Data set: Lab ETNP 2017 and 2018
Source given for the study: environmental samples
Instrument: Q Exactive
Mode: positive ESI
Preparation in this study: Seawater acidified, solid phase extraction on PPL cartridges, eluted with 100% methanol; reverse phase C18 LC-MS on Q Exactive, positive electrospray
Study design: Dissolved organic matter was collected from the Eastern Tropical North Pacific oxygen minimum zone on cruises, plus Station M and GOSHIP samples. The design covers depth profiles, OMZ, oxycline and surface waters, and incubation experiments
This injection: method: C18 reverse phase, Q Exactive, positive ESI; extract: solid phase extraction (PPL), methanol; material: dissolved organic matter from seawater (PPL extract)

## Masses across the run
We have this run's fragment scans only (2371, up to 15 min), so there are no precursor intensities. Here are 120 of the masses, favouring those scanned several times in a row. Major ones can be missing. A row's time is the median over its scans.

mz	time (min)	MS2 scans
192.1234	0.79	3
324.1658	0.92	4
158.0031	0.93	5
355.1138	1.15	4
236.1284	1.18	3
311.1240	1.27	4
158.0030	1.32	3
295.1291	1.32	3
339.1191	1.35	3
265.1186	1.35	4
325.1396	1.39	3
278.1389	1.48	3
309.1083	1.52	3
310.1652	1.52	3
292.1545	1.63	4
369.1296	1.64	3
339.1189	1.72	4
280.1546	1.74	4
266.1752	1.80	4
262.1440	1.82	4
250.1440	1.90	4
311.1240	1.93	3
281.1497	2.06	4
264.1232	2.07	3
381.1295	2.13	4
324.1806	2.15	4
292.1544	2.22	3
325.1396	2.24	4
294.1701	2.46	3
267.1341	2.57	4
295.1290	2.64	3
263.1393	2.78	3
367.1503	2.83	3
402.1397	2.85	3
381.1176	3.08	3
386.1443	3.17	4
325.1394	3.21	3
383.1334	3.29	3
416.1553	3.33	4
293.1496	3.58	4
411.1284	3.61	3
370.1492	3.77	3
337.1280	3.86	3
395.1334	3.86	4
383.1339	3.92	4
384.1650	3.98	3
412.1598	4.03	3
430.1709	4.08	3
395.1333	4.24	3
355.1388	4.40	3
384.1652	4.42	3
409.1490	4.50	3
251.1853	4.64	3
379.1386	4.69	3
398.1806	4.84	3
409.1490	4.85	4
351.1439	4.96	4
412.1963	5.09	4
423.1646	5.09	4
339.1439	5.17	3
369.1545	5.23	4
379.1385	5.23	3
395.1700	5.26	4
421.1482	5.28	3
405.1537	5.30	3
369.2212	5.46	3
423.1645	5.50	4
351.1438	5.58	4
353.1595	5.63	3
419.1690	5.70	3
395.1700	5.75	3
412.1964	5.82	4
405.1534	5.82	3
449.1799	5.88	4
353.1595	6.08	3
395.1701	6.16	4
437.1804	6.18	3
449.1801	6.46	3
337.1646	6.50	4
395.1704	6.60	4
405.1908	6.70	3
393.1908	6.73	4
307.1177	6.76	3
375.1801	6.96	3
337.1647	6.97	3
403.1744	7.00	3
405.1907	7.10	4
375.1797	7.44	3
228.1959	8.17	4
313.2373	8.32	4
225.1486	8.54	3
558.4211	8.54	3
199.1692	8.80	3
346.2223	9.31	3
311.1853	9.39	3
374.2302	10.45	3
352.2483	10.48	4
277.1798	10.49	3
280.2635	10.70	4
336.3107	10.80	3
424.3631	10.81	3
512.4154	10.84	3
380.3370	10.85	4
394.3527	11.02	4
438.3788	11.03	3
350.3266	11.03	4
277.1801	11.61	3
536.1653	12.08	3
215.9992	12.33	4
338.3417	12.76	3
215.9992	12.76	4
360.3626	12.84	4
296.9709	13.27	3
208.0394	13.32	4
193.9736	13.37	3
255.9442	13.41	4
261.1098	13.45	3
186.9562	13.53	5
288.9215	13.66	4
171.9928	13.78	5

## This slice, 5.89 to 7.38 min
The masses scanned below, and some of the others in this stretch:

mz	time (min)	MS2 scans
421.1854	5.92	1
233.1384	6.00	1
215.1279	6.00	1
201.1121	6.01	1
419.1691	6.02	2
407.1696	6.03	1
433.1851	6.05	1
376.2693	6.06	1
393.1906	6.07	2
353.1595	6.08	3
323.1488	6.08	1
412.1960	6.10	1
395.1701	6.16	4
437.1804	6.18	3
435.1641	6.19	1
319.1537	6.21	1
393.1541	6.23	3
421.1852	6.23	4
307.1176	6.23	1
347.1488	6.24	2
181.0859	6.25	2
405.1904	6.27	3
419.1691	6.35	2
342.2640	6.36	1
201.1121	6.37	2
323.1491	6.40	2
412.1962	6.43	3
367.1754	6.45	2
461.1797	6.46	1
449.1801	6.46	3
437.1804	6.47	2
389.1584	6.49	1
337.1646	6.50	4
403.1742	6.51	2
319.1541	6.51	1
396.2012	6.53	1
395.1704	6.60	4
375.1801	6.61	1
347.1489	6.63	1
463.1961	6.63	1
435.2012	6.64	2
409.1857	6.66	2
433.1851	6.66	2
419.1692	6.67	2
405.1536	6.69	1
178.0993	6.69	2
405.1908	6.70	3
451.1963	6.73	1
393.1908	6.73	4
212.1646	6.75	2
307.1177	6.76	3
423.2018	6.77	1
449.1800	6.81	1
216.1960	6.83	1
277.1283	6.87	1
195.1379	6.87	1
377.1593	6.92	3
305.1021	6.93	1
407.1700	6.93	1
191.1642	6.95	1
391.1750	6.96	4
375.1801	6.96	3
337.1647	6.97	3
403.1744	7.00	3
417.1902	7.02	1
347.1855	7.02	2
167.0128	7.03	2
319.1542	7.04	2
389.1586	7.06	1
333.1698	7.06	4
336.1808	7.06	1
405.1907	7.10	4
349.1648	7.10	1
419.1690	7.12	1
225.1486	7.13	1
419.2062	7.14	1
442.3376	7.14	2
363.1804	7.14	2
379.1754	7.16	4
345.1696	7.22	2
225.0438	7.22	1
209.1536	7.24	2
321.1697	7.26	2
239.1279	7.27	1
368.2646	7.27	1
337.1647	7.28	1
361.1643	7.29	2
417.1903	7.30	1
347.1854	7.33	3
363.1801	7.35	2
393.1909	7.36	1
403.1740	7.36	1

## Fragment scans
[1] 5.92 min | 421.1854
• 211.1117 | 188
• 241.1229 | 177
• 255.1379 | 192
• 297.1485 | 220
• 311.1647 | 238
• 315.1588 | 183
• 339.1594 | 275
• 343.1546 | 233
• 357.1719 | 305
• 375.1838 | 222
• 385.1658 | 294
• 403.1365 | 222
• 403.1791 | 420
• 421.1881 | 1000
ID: C22H29O8+; most likely C22H28O8 as [M+H]+. No structure assigned. Confidence 0.91.
Peak formulas, by exact mass: 421.1881 precursor; 385.1658 C22H25O6+ loss of 2 H2O; 343.1546 C20H23O5+ loss of C2H6O3; 339.1594 C21H23O4+; 315.1588 C19H23O4+; 311.1647 C20H23O3+; 297.1485 C19H21O3+; 255.1379 C17H19O2+; 241.1229 C16H17O2+; 211.1117 C15H15O+

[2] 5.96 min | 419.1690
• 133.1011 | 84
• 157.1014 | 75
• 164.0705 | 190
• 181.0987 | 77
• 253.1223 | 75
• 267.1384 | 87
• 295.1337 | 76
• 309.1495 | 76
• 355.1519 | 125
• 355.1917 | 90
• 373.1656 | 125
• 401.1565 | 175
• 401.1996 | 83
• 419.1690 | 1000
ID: Best ion formula, uncertain: C22H27O8+. Confidence 0.73.
Peak formulas, by exact mass: 419.1690 precursor; 373.1656 C21H25O6+ loss of CH2O2; 309.1495 C20H21O3+; 295.1337 C19H19O3+; 267.1384 C18H19O2+; 253.1223 C17H17O2+; 157.1014 C12H13+; 133.1011 C10H13+

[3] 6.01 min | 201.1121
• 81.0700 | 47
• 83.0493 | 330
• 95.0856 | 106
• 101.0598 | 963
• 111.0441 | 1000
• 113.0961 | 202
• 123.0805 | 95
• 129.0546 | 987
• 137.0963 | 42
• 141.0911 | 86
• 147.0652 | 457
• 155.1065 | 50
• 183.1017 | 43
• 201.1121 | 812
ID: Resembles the [M+H]+ spectrum of adipic acid (O=C(O)CCCCC(=O)O, m/z 147.0652); the precursor differs by +C4H6. 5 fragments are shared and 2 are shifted. So [M+H]+ of C10H16O4. Treat the relationship as a lead only.
Peak formulas, by exact mass: 201.1121 precursor; 183.1017 C10H15O3+ loss of H2O; 155.1065 C9H15O2+ loss of CH2O2; 147.0652 C6H11O4+ loss of C4H6; 137.0963 C9H13O+ loss of CH2O2 + H2O; 129.0546 C6H9O3+ loss of C4H8O; 113.0961 C7H13O+ loss of C3H4O3; 111.0441 C6H7O2+ loss of C4H10O2; 101.0598 C5H9O2+; 83.0493 C5H7O+

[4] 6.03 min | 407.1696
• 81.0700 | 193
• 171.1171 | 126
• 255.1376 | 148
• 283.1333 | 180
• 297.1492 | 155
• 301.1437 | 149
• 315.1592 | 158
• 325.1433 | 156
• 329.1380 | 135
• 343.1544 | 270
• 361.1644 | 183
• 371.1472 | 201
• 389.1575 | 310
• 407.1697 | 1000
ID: C21H27O8+; most likely C21H26O8 as [M+H]+. No structure assigned. Confidence 0.77.
Peak formulas, by exact mass: 407.1697 precursor; 361.1644 C20H25O6+ loss of CH2O2; 343.1544 C20H23O5+ loss of CH2O2 + H2O; 329.1380 C19H21O5+ loss of C2H6O3; 325.1433 C20H21O4+; 315.1592 C19H23O4+ loss of C2H4O4; 301.1437 C18H21O4+; 297.1492 C19H21O3+; 283.1333 C18H19O3+; 255.1376 C17H19O2+; 171.1171 C13H15+; 81.0700 C6H9+

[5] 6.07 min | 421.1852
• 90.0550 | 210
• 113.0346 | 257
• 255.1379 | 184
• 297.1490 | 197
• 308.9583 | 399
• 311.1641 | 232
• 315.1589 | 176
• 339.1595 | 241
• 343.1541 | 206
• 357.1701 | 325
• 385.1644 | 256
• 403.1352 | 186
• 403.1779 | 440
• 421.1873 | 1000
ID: C22H29O8+; most likely C22H28O8 as [M+H]+. No structure assigned. Confidence 0.86.
Peak formulas, by exact mass: 421.1873 precursor; 385.1644 C22H25O6+ loss of 2 H2O; 357.1701 C21H25O5+ loss of CH2O2 + H2O; 343.1541 C20H23O5+ loss of C2H6O3; 339.1595 C21H23O4+; 315.1589 C19H23O4+; 311.1641 C20H23O3+; 297.1490 C19H21O3+; 255.1379 C17H19O2+

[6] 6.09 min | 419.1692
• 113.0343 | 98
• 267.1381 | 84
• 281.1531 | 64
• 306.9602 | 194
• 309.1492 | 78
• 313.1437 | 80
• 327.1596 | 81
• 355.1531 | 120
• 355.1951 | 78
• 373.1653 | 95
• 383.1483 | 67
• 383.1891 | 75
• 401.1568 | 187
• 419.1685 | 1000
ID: Reads as metal adduct ion. Confidence 0.60.

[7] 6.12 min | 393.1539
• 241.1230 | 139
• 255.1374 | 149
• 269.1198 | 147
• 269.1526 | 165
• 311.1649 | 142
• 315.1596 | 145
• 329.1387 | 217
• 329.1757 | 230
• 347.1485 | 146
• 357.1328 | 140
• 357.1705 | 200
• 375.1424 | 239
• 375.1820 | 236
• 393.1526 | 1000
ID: C20H25O8+; most likely C20H24O8 as [M+H]+. No structure assigned. Confidence 0.90.
Peak formulas, by exact mass: 393.1526 precursor; 357.1328 C20H21O6+ loss of 2 H2O; 347.1485 C19H23O6+ loss of CH2O2; 329.1387 C19H21O5+ loss of CH2O2 + H2O; 315.1596 C19H23O4+ loss of CH2O4; 255.1374 C17H19O2+; 241.1230 C16H17O2+

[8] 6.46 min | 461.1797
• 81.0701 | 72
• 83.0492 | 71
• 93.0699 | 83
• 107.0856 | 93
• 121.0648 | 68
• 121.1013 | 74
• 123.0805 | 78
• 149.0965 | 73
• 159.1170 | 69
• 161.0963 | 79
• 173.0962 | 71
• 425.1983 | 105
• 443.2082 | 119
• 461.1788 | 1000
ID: Best ion formula, uncertain: C22H30NaO9+. This ion alone may not settle the call. Confidence 0.63.
Peak formulas, by exact mass: 461.1788 precursor; 173.0962 C12H13O+; 161.0963 C11H13O+; 159.1170 C12H15+; 149.0965 C10H13O+; 123.0805 C8H11O+; 121.1013 C9H13+; 121.0648 C8H9O+; 107.0856 C8H11+; 93.0699 C7H9+; 83.0492 C5H7O+; 81.0701 C6H9+

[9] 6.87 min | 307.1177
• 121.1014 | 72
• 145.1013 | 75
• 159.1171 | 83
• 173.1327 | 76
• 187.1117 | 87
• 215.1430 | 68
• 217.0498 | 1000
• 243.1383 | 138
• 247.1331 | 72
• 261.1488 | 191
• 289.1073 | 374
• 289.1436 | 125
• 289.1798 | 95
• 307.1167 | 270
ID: C16H19O6+; most likely C16H18O6 as [M+H]+. No structure assigned. A better scan would help confirm this. Confidence 0.78.
Peak formulas, by exact mass: 307.1167 precursor; 289.1073 C16H17O5+ loss of H2O; 217.0498 C12H9O4+ loss of C4H10O2; 187.1117 C13H15O+; 173.1327 C13H17+; 159.1171 C12H15+; 145.1013 C11H13+; 121.1014 C9H13+

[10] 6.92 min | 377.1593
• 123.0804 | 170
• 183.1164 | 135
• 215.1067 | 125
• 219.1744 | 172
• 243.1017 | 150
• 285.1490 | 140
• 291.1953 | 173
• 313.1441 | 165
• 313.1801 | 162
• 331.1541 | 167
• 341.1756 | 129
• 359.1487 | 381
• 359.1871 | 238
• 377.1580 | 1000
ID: C20H25O7+; most likely C20H24O7 as [M+H]+. No structure assigned. Confidence 0.77.
Peak formulas, by exact mass: 377.1580 precursor; 359.1487 C20H23O6+ loss of H2O; 331.1541 C19H23O5+ loss of CH2O2; 313.1441 C19H21O4+ loss of CH2O2 + H2O; 285.1490 C18H21O3+ loss of C2H4O4; 243.1017 C15H15O3+; 215.1067 C14H15O2+; 183.1164 C14H15+; 123.0804 C8H11O+

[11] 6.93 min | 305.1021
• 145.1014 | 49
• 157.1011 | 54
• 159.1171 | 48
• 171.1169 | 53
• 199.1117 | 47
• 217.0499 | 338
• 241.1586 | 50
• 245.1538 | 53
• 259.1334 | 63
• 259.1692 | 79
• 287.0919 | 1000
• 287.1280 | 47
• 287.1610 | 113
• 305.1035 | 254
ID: Best ion formula, uncertain: C16H17O6+. Confidence 0.77.
Peak formulas, by exact mass: 305.1035 precursor; 287.0919 C16H15O5+ loss of H2O; 217.0499 C12H9O4+ loss of C4H8O2; 199.1117 C14H15O+; 171.1169 C13H15+; 159.1171 C12H15+; 157.1011 C12H13+; 145.1014 C11H13+

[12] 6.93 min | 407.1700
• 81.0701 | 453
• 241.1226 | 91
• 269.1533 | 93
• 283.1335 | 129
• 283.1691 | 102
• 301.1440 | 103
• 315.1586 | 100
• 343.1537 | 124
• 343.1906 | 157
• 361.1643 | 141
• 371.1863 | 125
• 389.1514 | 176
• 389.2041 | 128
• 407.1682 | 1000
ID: Best ion formula, uncertain: C21H27O8+. A better scan would help confirm this. Confidence 0.77.
Peak formulas, by exact mass: 407.1682 precursor; 361.1643 C20H25O6+ loss of CH2O2; 343.1537 C20H23O5+ loss of CH2O2 + H2O; 315.1586 C19H23O4+ loss of C2H4O4; 301.1440 C18H21O4+; 283.1691 C19H23O2+; 283.1335 C18H19O3+; 269.1533 C18H21O2+; 241.1226 C16H17O2+; 81.0701 C6H9+

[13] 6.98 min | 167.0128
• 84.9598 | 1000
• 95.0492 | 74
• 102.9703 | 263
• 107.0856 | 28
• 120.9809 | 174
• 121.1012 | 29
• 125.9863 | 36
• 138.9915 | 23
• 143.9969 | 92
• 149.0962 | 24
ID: Reads as inorganic or metal-containing ion. Confidence 0.80.

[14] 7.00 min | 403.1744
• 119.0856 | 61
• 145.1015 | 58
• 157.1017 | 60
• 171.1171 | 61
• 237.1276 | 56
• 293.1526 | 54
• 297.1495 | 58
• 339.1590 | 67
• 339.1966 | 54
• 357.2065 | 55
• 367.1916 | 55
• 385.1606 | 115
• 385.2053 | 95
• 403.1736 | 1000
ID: Best ion formula, uncertain: C22H27O7+. A better scan would help confirm this. Confidence 0.87.
Peak formulas, by exact mass: 403.1736 precursor; 339.1590 C21H23O4+ loss of CH2O2 + H2O; 297.1495 C19H21O3+; 237.1276 C17H17O+; 171.1171 C13H15+; 157.1017 C12H13+; 145.1015 C11H13+; 119.0856 C9H11+

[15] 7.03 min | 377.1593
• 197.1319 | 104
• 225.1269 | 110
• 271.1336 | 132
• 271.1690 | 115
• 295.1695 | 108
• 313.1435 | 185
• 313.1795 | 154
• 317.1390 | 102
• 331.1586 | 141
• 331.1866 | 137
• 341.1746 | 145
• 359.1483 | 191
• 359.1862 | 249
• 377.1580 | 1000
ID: Ion formula C20H25O7+; adduct and structure open. Confidence 1.00.
Peak formulas, by exact mass: 377.1580 precursor; 359.1483 C20H23O6+ loss of H2O; 317.1390 C18H21O5+ loss of C2H4O2; 313.1435 C19H21O4+ loss of CH2O2 + H2O; 271.1690 C18H23O2+; 271.1336 C17H19O3+; 225.1269 C16H17O+; 197.1319 C15H17+

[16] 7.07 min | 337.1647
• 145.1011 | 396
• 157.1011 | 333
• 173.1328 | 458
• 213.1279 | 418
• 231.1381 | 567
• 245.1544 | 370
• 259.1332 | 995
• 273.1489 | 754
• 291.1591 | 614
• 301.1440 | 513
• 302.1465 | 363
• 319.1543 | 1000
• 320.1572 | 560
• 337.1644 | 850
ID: C18H25O6+; most likely C18H24O6 as [M+H]+. No structure assigned. Confidence 0.96.
Peak formulas, by exact mass: 337.1644 precursor; 319.1543 C18H23O5+ loss of H2O; 301.1440 C18H21O4+ loss of 2 H2O; 291.1591 C17H23O4+ loss of CH2O2; 273.1489 C17H21O3+ loss of CH2O2 + H2O; 259.1332 C16H19O3+ loss of C2H6O3; 245.1544 C16H21O2+ loss of C2H4O4; 231.1381 C15H19O2+; 213.1279 C15H17O+; 173.1328 C13H17+; 157.1011 C12H13+; 145.1011 C11H13+

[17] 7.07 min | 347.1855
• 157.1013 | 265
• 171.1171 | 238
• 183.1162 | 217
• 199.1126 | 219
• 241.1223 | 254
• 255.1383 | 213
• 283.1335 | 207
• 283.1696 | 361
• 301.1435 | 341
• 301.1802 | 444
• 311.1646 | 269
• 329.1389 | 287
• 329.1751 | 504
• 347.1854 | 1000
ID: Ion formula C20H27O5+; adduct and structure open. Confidence 1.00.
Peak formulas, by exact mass: 347.1854 precursor; 329.1751 C20H25O4+ loss of H2O; 311.1646 C20H23O3+ loss of 2 H2O; 301.1802 C19H25O3+ loss of CH2O2; 301.1435 C18H21O4+ loss of C2H6O; 283.1696 C19H23O2+ loss of CH2O2 + H2O; 283.1335 C18H19O3+; 255.1383 C17H19O2+ loss of C3H8O3; 241.1223 C16H17O2+; 199.1126 C14H15O+; 183.1162 C14H15+; 171.1171 C13H15+; 157.1013 C12H13+

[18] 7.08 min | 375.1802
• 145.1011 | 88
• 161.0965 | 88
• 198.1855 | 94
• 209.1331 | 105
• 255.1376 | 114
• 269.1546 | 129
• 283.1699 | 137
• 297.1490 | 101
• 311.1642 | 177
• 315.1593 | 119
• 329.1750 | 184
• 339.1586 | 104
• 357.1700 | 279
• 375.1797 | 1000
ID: Ion formula C21H27O6+; adduct and structure open. Confidence 1.00.
Peak formulas, by exact mass: 375.1797 precursor; 357.1700 C21H25O5+ loss of H2O; 339.1586 C21H23O4+ loss of 2 H2O; 329.1750 C20H25O4+ loss of CH2O2; 315.1593 C19H23O4+ loss of C2H4O2; 311.1642 C20H23O3+ loss of CH2O2 + H2O; 297.1490 C19H21O3+ loss of C2H6O3; 283.1699 C19H23O2+ loss of C2H4O4; 269.1546 C18H21O2+; 255.1376 C17H19O2+; 209.1331 C16H17+; 161.0965 C11H13O+; 145.1011 C11H13+

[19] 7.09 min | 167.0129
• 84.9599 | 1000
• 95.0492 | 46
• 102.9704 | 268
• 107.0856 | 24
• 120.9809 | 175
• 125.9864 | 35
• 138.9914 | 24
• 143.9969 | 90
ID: Reads as inorganic or metal-containing ion. Confidence 0.80.

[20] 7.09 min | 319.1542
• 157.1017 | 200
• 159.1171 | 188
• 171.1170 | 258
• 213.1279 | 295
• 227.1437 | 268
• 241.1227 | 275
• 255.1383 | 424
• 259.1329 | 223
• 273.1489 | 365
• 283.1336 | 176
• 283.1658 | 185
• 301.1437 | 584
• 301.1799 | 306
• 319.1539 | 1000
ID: Elutes with scan 16, and together they fit one molecule, C18H24O6, as [M+H]+ there and [M+H-H2O]+ here. The ion is then C18H23O5+.
Peak formulas, by exact mass: 319.1539 precursor; 301.1437 C18H21O4+ loss of H2O; 283.1336 C18H19O3+ loss of 2 H2O; 273.1489 C17H21O3+ loss of CH2O2; 259.1329 C16H19O3+ loss of C2H4O2; 255.1383 C17H19O2+ loss of CH2O2 + H2O; 241.1227 C16H17O2+ loss of C2H6O3; 227.1437 C16H19O+ loss of C2H4O4; 213.1279 C15H17O+; 171.1170 C13H15+; 159.1171 C12H15+; 157.1017 C12H13+

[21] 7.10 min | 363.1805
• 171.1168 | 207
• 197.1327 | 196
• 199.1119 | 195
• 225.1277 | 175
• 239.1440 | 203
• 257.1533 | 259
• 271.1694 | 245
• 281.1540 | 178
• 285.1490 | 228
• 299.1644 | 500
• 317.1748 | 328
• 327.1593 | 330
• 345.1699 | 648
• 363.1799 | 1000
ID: C20H27O6+; most likely C20H26O6 as [M+H]+. No structure assigned. Confidence 0.94.
Peak formulas, by exact mass: 363.1799 precursor; 345.1699 C20H25O5+ loss of H2O; 327.1593 C20H23O4+ loss of 2 H2O; 317.1748 C19H25O4+ loss of CH2O2; 299.1644 C19H23O3+ loss of CH2O2 + H2O; 285.1490 C18H21O3+ loss of C2H6O3; 281.1540 C19H21O2+; 271.1694 C18H23O2+ loss of C2H4O4; 257.1533 C17H21O2+; 239.1440 C17H19O+; 225.1277 C16H17O+; 199.1119 C14H15O+; 197.1327 C15H17+; 171.1168 C13H15+

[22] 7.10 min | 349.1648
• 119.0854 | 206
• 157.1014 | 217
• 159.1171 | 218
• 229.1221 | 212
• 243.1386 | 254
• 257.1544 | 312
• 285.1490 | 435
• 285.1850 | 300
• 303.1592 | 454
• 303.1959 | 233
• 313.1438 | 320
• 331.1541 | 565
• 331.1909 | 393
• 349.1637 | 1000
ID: C19H25O6+; most likely C19H24O6 as [M+H]+. No structure assigned. Confidence 0.88.
Peak formulas, by exact mass: 349.1637 precursor; 331.1541 C19H23O5+ loss of H2O; 313.1438 C19H21O4+ loss of 2 H2O; 303.1592 C18H23O4+ loss of CH2O2; 285.1490 C18H21O3+ loss of CH2O2 + H2O; 257.1544 C17H21O2+ loss of C2H4O4; 243.1386 C16H19O2+; 229.1221 C15H17O2+; 159.1171 C12H15+; 157.1014 C12H13+; 119.0854 C9H11+

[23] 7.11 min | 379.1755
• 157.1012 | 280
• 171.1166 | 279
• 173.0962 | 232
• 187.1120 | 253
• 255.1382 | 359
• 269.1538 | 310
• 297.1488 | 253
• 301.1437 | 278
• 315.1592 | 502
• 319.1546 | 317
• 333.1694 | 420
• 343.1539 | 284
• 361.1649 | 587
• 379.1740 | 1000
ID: C20H27O7+; most likely C20H26O7 as [M+H]+. No structure assigned. Confidence 0.95.
Peak formulas, by exact mass: 379.1740 precursor; 361.1649 C20H25O6+ loss of H2O; 343.1539 C20H23O5+ loss of 2 H2O; 333.1694 C19H25O5+ loss of CH2O2; 319.1546 C18H23O5+ loss of C2H4O2; 315.1592 C19H23O4+ loss of CH2O2 + H2O; 301.1437 C18H21O4+ loss of C2H6O3; 297.1488 C19H21O3+; 269.1538 C18H21O2+; 255.1382 C17H19O2+; 187.1120 C13H15O+; 173.0962 C12H13O+; 171.1166 C13H15+; 157.1012 C12H13+

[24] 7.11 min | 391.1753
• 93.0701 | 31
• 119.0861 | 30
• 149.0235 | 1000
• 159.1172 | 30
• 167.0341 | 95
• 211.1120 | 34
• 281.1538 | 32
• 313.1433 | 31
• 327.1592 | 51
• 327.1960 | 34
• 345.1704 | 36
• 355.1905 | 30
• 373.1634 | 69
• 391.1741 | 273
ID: C21H27O7+; most likely C21H26O7 as [M+H]+. No structure assigned. Confidence 0.81.
Peak formulas, by exact mass: 391.1741 precursor; 327.1592 C20H23O4+ loss of CH2O2 + H2O; 167.0341 C8H7O4+; 149.0235 C8H5O3+

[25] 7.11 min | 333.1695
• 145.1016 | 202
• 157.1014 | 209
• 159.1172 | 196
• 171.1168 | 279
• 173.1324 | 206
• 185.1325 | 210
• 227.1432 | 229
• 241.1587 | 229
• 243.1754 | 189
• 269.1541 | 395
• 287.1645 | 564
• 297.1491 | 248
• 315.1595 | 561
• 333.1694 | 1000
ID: Ion formula C19H25O5+; adduct and structure open. Confidence 1.00.
Peak formulas, by exact mass: 333.1694 precursor; 315.1595 C19H23O4+ loss of H2O; 297.1491 C19H21O3+ loss of 2 H2O; 287.1645 C18H23O3+ loss of CH2O2; 269.1541 C18H21O2+ loss of CH2O2 + H2O; 243.1754 C17H23O+ loss of C2H2O4; 241.1587 C17H21O+ loss of C2H4O4; 227.1432 C16H19O+; 185.1325 C14H17+; 173.1324 C13H17+; 171.1168 C13H15+; 159.1172 C12H15+; 157.1014 C12H13+; 145.1016 C11H13+

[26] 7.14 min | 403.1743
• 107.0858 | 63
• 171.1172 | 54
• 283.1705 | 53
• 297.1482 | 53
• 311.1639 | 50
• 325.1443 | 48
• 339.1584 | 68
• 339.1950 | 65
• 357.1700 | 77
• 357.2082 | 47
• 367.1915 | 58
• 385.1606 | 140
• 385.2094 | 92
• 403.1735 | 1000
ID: Best ion formula, uncertain: C22H27O7+. A better scan would help confirm this. Confidence 0.82.
Peak formulas, by exact mass: 403.1735 precursor; 357.1700 C21H25O5+ loss of CH2O2; 339.1584 C21H23O4+ loss of CH2O2 + H2O; 325.1443 C20H21O4+ loss of C2H6O3; 311.1639 C20H23O3+ loss of C2H4O4; 297.1482 C19H21O3+; 171.1172 C13H15+; 107.0858 C8H11+

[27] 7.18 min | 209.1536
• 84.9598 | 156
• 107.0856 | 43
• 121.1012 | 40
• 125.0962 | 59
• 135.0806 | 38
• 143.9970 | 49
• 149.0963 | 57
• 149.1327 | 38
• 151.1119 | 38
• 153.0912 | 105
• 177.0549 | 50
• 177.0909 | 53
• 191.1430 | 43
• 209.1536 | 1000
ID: Ion formula C13H21O2+; adduct and structure open. Confidence 1.00.
Peak formulas, by exact mass: 209.1536 precursor; 191.1430 C13H19O+ loss of H2O; 153.0912 C9H13O2+ loss of C4H8; 151.1119 C10H15O+ loss of C3H6O; 149.1327 C11H17+ loss of C2H4O2; 149.0963 C10H13O+ loss of C3H8O; 135.0806 C9H11O+ loss of C4H10O; 125.0962 C8H13O+ loss of C5H8O; 121.1012 C9H13+ loss of C4H8O2; 107.0856 C8H11+

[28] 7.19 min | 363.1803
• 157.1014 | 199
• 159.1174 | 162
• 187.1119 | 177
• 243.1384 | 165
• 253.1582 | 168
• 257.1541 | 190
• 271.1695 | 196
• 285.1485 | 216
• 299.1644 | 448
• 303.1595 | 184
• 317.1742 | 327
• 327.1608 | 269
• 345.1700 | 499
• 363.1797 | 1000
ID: C20H27O6+; most likely C20H26O6 as [M+H]+. No structure assigned. Confidence 0.93.
Peak formulas, by exact mass: 363.1797 precursor; 345.1700 C20H25O5+ loss of H2O; 317.1742 C19H25O4+ loss of CH2O2; 303.1595 C18H23O4+ loss of C2H4O2; 299.1644 C19H23O3+ loss of CH2O2 + H2O; 285.1485 C18H21O3+ loss of C2H6O3; 271.1695 C18H23O2+ loss of C2H4O4; 257.1541 C17H21O2+; 253.1582 C18H21O+; 243.1384 C16H19O2+; 187.1119 C13H15O+; 159.1174 C12H15+; 157.1014 C12H13+

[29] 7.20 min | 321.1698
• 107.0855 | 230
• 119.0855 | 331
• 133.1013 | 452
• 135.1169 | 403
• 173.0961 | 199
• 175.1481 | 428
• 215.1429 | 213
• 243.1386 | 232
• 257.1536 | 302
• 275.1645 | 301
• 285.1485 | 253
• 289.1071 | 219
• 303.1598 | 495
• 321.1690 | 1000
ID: Ion formula C18H25O5+; adduct and structure open. Confidence 0.99.
Peak formulas, by exact mass: 321.1690 precursor; 303.1598 C18H23O4+ loss of H2O; 285.1485 C18H21O3+ loss of 2 H2O; 275.1645 C17H23O3+ loss of CH2O2; 257.1536 C17H21O2+ loss of CH2O2 + H2O; 243.1386 C16H19O2+ loss of C2H6O3; 215.1429 C15H19O+; 175.1481 C13H19+; 173.0961 C12H13O+; 135.1169 C10H15+; 133.1013 C10H13+; 119.0855 C9H11+; 107.0855 C8H11+

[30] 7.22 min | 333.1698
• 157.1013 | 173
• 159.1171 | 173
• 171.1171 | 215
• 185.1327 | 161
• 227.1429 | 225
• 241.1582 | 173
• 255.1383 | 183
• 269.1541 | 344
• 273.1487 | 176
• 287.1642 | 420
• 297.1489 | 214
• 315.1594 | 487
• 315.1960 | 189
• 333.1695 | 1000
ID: Ion formula C19H25O5+; adduct and structure open. Confidence 1.00.
Peak formulas, by exact mass: 333.1695 precursor; 315.1594 C19H23O4+ loss of H2O; 297.1489 C19H21O3+ loss of 2 H2O; 287.1642 C18H23O3+ loss of CH2O2; 273.1487 C17H21O3+ loss of C2H4O2; 269.1541 C18H21O2+ loss of CH2O2 + H2O; 255.1383 C17H19O2+ loss of C2H6O3; 241.1582 C17H21O+ loss of C2H4O4; 227.1429 C16H19O+; 185.1327 C14H17+; 171.1171 C13H15+; 159.1171 C12H15+; 157.1013 C12H13+

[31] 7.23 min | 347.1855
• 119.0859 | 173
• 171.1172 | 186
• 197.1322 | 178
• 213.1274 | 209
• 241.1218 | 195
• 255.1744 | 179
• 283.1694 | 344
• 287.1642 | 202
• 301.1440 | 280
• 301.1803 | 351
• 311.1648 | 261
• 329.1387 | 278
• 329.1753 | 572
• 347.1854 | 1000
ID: Ion formula C20H27O5+; adduct and structure open. Confidence 1.00.
Peak formulas, by exact mass: 347.1854 precursor; 329.1753 C20H25O4+ loss of H2O; 311.1648 C20H23O3+ loss of 2 H2O; 301.1803 C19H25O3+ loss of CH2O2; 301.1440 C18H21O4+ loss of C2H6O; 287.1642 C18H23O3+ loss of C2H4O2; 283.1694 C19H23O2+ loss of CH2O2 + H2O; 255.1744 C18H23O+ loss of C2H4O4; 241.1218 C16H17O2+; 213.1274 C15H17O+; 197.1322 C15H17+; 171.1172 C13H15+; 119.0859 C9H11+

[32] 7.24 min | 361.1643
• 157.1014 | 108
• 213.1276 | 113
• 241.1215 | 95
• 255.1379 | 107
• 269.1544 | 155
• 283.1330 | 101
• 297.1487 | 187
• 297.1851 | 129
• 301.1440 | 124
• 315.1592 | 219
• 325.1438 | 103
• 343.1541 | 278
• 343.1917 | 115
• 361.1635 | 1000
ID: Ion formula C20H25O6+; adduct and structure open. Confidence 1.00.
Peak formulas, by exact mass: 361.1635 precursor; 343.1541 C20H23O5+ loss of H2O; 325.1438 C20H21O4+ loss of 2 H2O; 315.1592 C19H23O4+ loss of CH2O2; 301.1440 C18H21O4+ loss of C2H4O2; 297.1487 C19H21O3+ loss of CH2O2 + H2O; 283.1330 C18H19O3+ loss of C2H6O3; 269.1544 C18H21O2+ loss of C2H4O4; 255.1379 C17H19O2+; 241.1215 C16H17O2+; 213.1276 C15H17O+; 157.1014 C12H13+

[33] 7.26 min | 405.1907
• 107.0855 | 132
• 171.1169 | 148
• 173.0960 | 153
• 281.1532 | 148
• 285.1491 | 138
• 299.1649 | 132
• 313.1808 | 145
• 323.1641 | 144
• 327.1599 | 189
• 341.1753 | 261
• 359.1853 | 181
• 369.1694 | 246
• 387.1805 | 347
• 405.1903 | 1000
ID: C22H29O7+; most likely C22H28O7 as [M+H]+. No structure assigned. Confidence 0.85.
Peak formulas, by exact mass: 405.1903 precursor; 387.1805 C22H27O6+ loss of H2O; 369.1694 C22H25O5+ loss of 2 H2O; 359.1853 C21H27O5+ loss of CH2O2; 341.1753 C21H25O4+ loss of CH2O2 + H2O; 327.1599 C20H23O4+ loss of C2H6O3; 323.1641 C21H23O3+; 313.1808 C20H25O3+ loss of C2H4O4; 299.1649 C19H23O3+; 285.1491 C18H21O3+; 281.1532 C19H21O2+; 173.0960 C12H13O+; 171.1169 C13H15+; 107.0855 C8H11+

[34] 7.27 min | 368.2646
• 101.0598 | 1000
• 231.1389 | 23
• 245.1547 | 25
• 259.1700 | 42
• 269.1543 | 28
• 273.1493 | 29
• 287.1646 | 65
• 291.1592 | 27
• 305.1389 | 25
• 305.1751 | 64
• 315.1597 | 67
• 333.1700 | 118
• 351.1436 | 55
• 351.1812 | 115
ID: C17H38NO7+; most likely C17H34O7 as [M+NH4]+. No structure assigned. Confidence 0.90.
Peak formulas, by exact mass: 101.0598 C5H9O2+

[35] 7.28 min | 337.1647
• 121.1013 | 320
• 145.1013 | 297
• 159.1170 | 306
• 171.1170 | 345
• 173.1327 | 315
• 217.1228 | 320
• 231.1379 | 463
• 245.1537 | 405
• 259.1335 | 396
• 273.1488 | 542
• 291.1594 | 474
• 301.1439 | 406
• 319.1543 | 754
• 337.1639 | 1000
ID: C18H25O6+; most likely C18H24O6 as [M+H]+. No structure assigned. Confidence 0.98.
Peak formulas, by exact mass: 337.1639 precursor; 319.1543 C18H23O5+ loss of H2O; 301.1439 C18H21O4+ loss of 2 H2O; 291.1594 C17H23O4+ loss of CH2O2; 273.1488 C17H21O3+ loss of CH2O2 + H2O; 259.1335 C16H19O3+ loss of C2H6O3; 245.1537 C16H21O2+ loss of C2H4O4; 231.1379 C15H19O2+; 217.1228 C14H17O2+; 173.1327 C13H17+; 171.1170 C13H15+; 159.1170 C12H15+; 145.1013 C11H13+; 121.1013 C9H13+

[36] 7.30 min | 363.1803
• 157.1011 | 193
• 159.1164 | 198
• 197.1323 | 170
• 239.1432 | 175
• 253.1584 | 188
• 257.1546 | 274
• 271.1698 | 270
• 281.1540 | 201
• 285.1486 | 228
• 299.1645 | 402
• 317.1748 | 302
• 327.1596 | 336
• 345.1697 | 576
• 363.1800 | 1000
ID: C20H27O6+; most likely C20H26O6 as [M+H]+. No structure assigned. Confidence 0.92.
Peak formulas, by exact mass: 363.1800 precursor; 345.1697 C20H25O5+ loss of H2O; 327.1596 C20H23O4+ loss of 2 H2O; 317.1748 C19H25O4+ loss of CH2O2; 299.1645 C19H23O3+ loss of CH2O2 + H2O; 285.1486 C18H21O3+ loss of C2H6O3; 281.1540 C19H21O2+; 271.1698 C18H23O2+ loss of C2H4O4; 257.1546 C17H21O2+; 253.1584 C18H21O+; 239.1432 C17H19O+; 197.1323 C15H17+; 159.1164 C12H15+; 157.1011 C12H13+

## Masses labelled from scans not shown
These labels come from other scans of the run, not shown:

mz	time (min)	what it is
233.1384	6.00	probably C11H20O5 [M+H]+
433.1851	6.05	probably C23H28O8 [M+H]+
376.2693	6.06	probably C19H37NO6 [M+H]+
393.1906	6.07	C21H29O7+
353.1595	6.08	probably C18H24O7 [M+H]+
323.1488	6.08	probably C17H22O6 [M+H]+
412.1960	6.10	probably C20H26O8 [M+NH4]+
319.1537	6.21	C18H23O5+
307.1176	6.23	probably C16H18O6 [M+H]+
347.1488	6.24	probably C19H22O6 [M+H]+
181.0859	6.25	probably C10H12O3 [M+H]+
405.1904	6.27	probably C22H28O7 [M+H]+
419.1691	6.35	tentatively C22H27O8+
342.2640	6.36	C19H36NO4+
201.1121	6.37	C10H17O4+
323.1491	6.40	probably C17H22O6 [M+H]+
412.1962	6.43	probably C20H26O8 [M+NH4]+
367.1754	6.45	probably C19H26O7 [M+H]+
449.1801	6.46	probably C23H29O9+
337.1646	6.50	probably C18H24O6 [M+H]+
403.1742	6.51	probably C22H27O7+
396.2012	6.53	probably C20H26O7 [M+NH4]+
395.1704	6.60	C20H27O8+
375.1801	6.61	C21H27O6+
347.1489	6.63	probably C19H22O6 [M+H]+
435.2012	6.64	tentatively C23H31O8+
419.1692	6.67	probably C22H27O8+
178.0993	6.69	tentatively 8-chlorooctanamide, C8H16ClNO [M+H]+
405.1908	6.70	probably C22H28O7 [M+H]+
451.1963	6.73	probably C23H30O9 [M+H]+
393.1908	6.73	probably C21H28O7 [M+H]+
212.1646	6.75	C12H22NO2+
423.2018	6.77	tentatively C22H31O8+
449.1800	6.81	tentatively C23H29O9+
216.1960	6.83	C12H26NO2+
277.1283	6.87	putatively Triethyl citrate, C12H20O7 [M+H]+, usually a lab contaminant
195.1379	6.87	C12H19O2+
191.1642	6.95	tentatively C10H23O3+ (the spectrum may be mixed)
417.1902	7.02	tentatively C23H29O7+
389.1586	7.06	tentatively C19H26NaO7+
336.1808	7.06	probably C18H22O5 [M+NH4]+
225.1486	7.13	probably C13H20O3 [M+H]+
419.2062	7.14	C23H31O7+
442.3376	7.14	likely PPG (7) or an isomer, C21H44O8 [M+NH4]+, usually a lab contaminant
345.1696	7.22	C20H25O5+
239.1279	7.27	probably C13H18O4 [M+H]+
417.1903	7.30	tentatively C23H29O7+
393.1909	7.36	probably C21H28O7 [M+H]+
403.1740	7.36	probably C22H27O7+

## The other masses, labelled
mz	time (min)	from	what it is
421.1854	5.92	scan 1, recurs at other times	probably C22H28O8 [M+H]+ (perhaps background, or a peak's tail)
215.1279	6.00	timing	probably [M+H-H2O]+ of the molecule that gives 233.1384 (C11H20O5)
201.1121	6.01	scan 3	probably C10H16O4 [M+H]+
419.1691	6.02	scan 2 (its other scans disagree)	tentatively C22H27O8+
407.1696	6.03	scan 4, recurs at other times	probably C21H26O8 [M+H]+ (perhaps background, or a peak's tail)
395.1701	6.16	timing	probably [M+H]+ of the molecule that gives 412.1960 (C20H26O8)
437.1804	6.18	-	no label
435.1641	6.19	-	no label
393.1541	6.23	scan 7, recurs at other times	probably C20H24O8 [M+H]+ (perhaps background, or a peak's tail)
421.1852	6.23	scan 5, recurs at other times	probably C22H28O8 [M+H]+ (perhaps background, or a peak's tail)
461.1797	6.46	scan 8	tentatively C22H30NaO9+
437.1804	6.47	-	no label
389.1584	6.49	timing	probably [M+Na]+ of the molecule that gives 367.1754 (C19H26O7)
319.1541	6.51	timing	probably [M+H-H2O]+ of the molecule that gives 337.1646 (C18H24O6)
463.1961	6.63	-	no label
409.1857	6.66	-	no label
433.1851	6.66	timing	probably [M+H-H2O]+ of the molecule that gives 451.1963 (C23H30O9)
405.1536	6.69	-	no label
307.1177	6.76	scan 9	probably C16H18O6 [M+H]+
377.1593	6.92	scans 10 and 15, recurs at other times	probably C20H24O7 [M+H]+ (perhaps background, or a peak's tail)
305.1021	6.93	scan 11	tentatively C16H17O6+
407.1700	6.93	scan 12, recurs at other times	tentatively C21H27O8+ (perhaps background, or a peak's tail)
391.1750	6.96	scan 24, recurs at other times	probably C21H26O7 [M+H]+ (perhaps background, or a peak's tail)
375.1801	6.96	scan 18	C21H27O6+
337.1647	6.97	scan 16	probably C18H24O6 [M+H]+
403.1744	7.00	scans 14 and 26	tentatively C22H27O7+
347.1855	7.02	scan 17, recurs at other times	C20H27O5+ (perhaps background, or a peak's tail)
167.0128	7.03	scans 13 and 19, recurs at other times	probably an inorganic or metal-containing ion (perhaps background, or a peak's tail)
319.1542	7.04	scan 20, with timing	probably [M+H-H2O]+ of the molecule that gives 337.1647 (C18H24O6)
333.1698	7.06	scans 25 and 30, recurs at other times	C19H25O5+ (perhaps background, or a peak's tail)
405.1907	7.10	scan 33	probably C22H28O7 [M+H]+
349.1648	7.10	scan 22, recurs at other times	probably C19H24O6 [M+H]+ (perhaps background, or a peak's tail)
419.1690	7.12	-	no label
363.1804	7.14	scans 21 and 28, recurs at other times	probably C20H26O6 [M+H]+ (perhaps background, or a peak's tail)
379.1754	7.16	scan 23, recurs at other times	probably C20H26O7 [M+H]+ (perhaps background, or a peak's tail)
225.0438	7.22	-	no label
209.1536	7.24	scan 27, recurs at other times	C13H21O2+ (perhaps background, or a peak's tail)
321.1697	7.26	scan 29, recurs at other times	C18H25O5+ (perhaps background, or a peak's tail)
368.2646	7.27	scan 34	probably C17H34O7 [M+NH4]+
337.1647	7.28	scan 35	probably C18H24O6 [M+H]+
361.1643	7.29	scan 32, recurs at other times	C20H25O6+ (perhaps background, or a peak's tail)
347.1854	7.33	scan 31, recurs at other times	C20H27O5+ (perhaps background, or a peak's tail)
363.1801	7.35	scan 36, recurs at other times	probably C20H26O6 [M+H]+ (perhaps background, or a peak's tail)

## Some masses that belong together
- At 6.00 min, 2 masses probably come from one molecule, C11H20O5: 233.1384 [M+H]+ and 215.1279 [M+H-H2O]+.
- At 6.10 min, 2 masses probably come from one molecule, C20H26O8: 412.1960 [M+NH4]+ and 395.1701 [M+H]+.
- At 6.45 min, 2 masses probably come from one molecule, C19H26O7: 367.1754 [M+H]+ and 389.1584 [M+Na]+.
- At 6.50 min, 2 masses probably come from one molecule, C18H24O6: 337.1646 [M+H]+ and 319.1541 [M+H-H2O]+.
- At 6.73 min, 2 masses probably come from one molecule, C23H30O9: 451.1963 [M+H]+ and 433.1851 [M+H-H2O]+.
- At 6.97 min, 2 masses probably come from one molecule, C18H24O6: 337.1647 [M+H]+ and 319.1542 [M+H-H2O]+.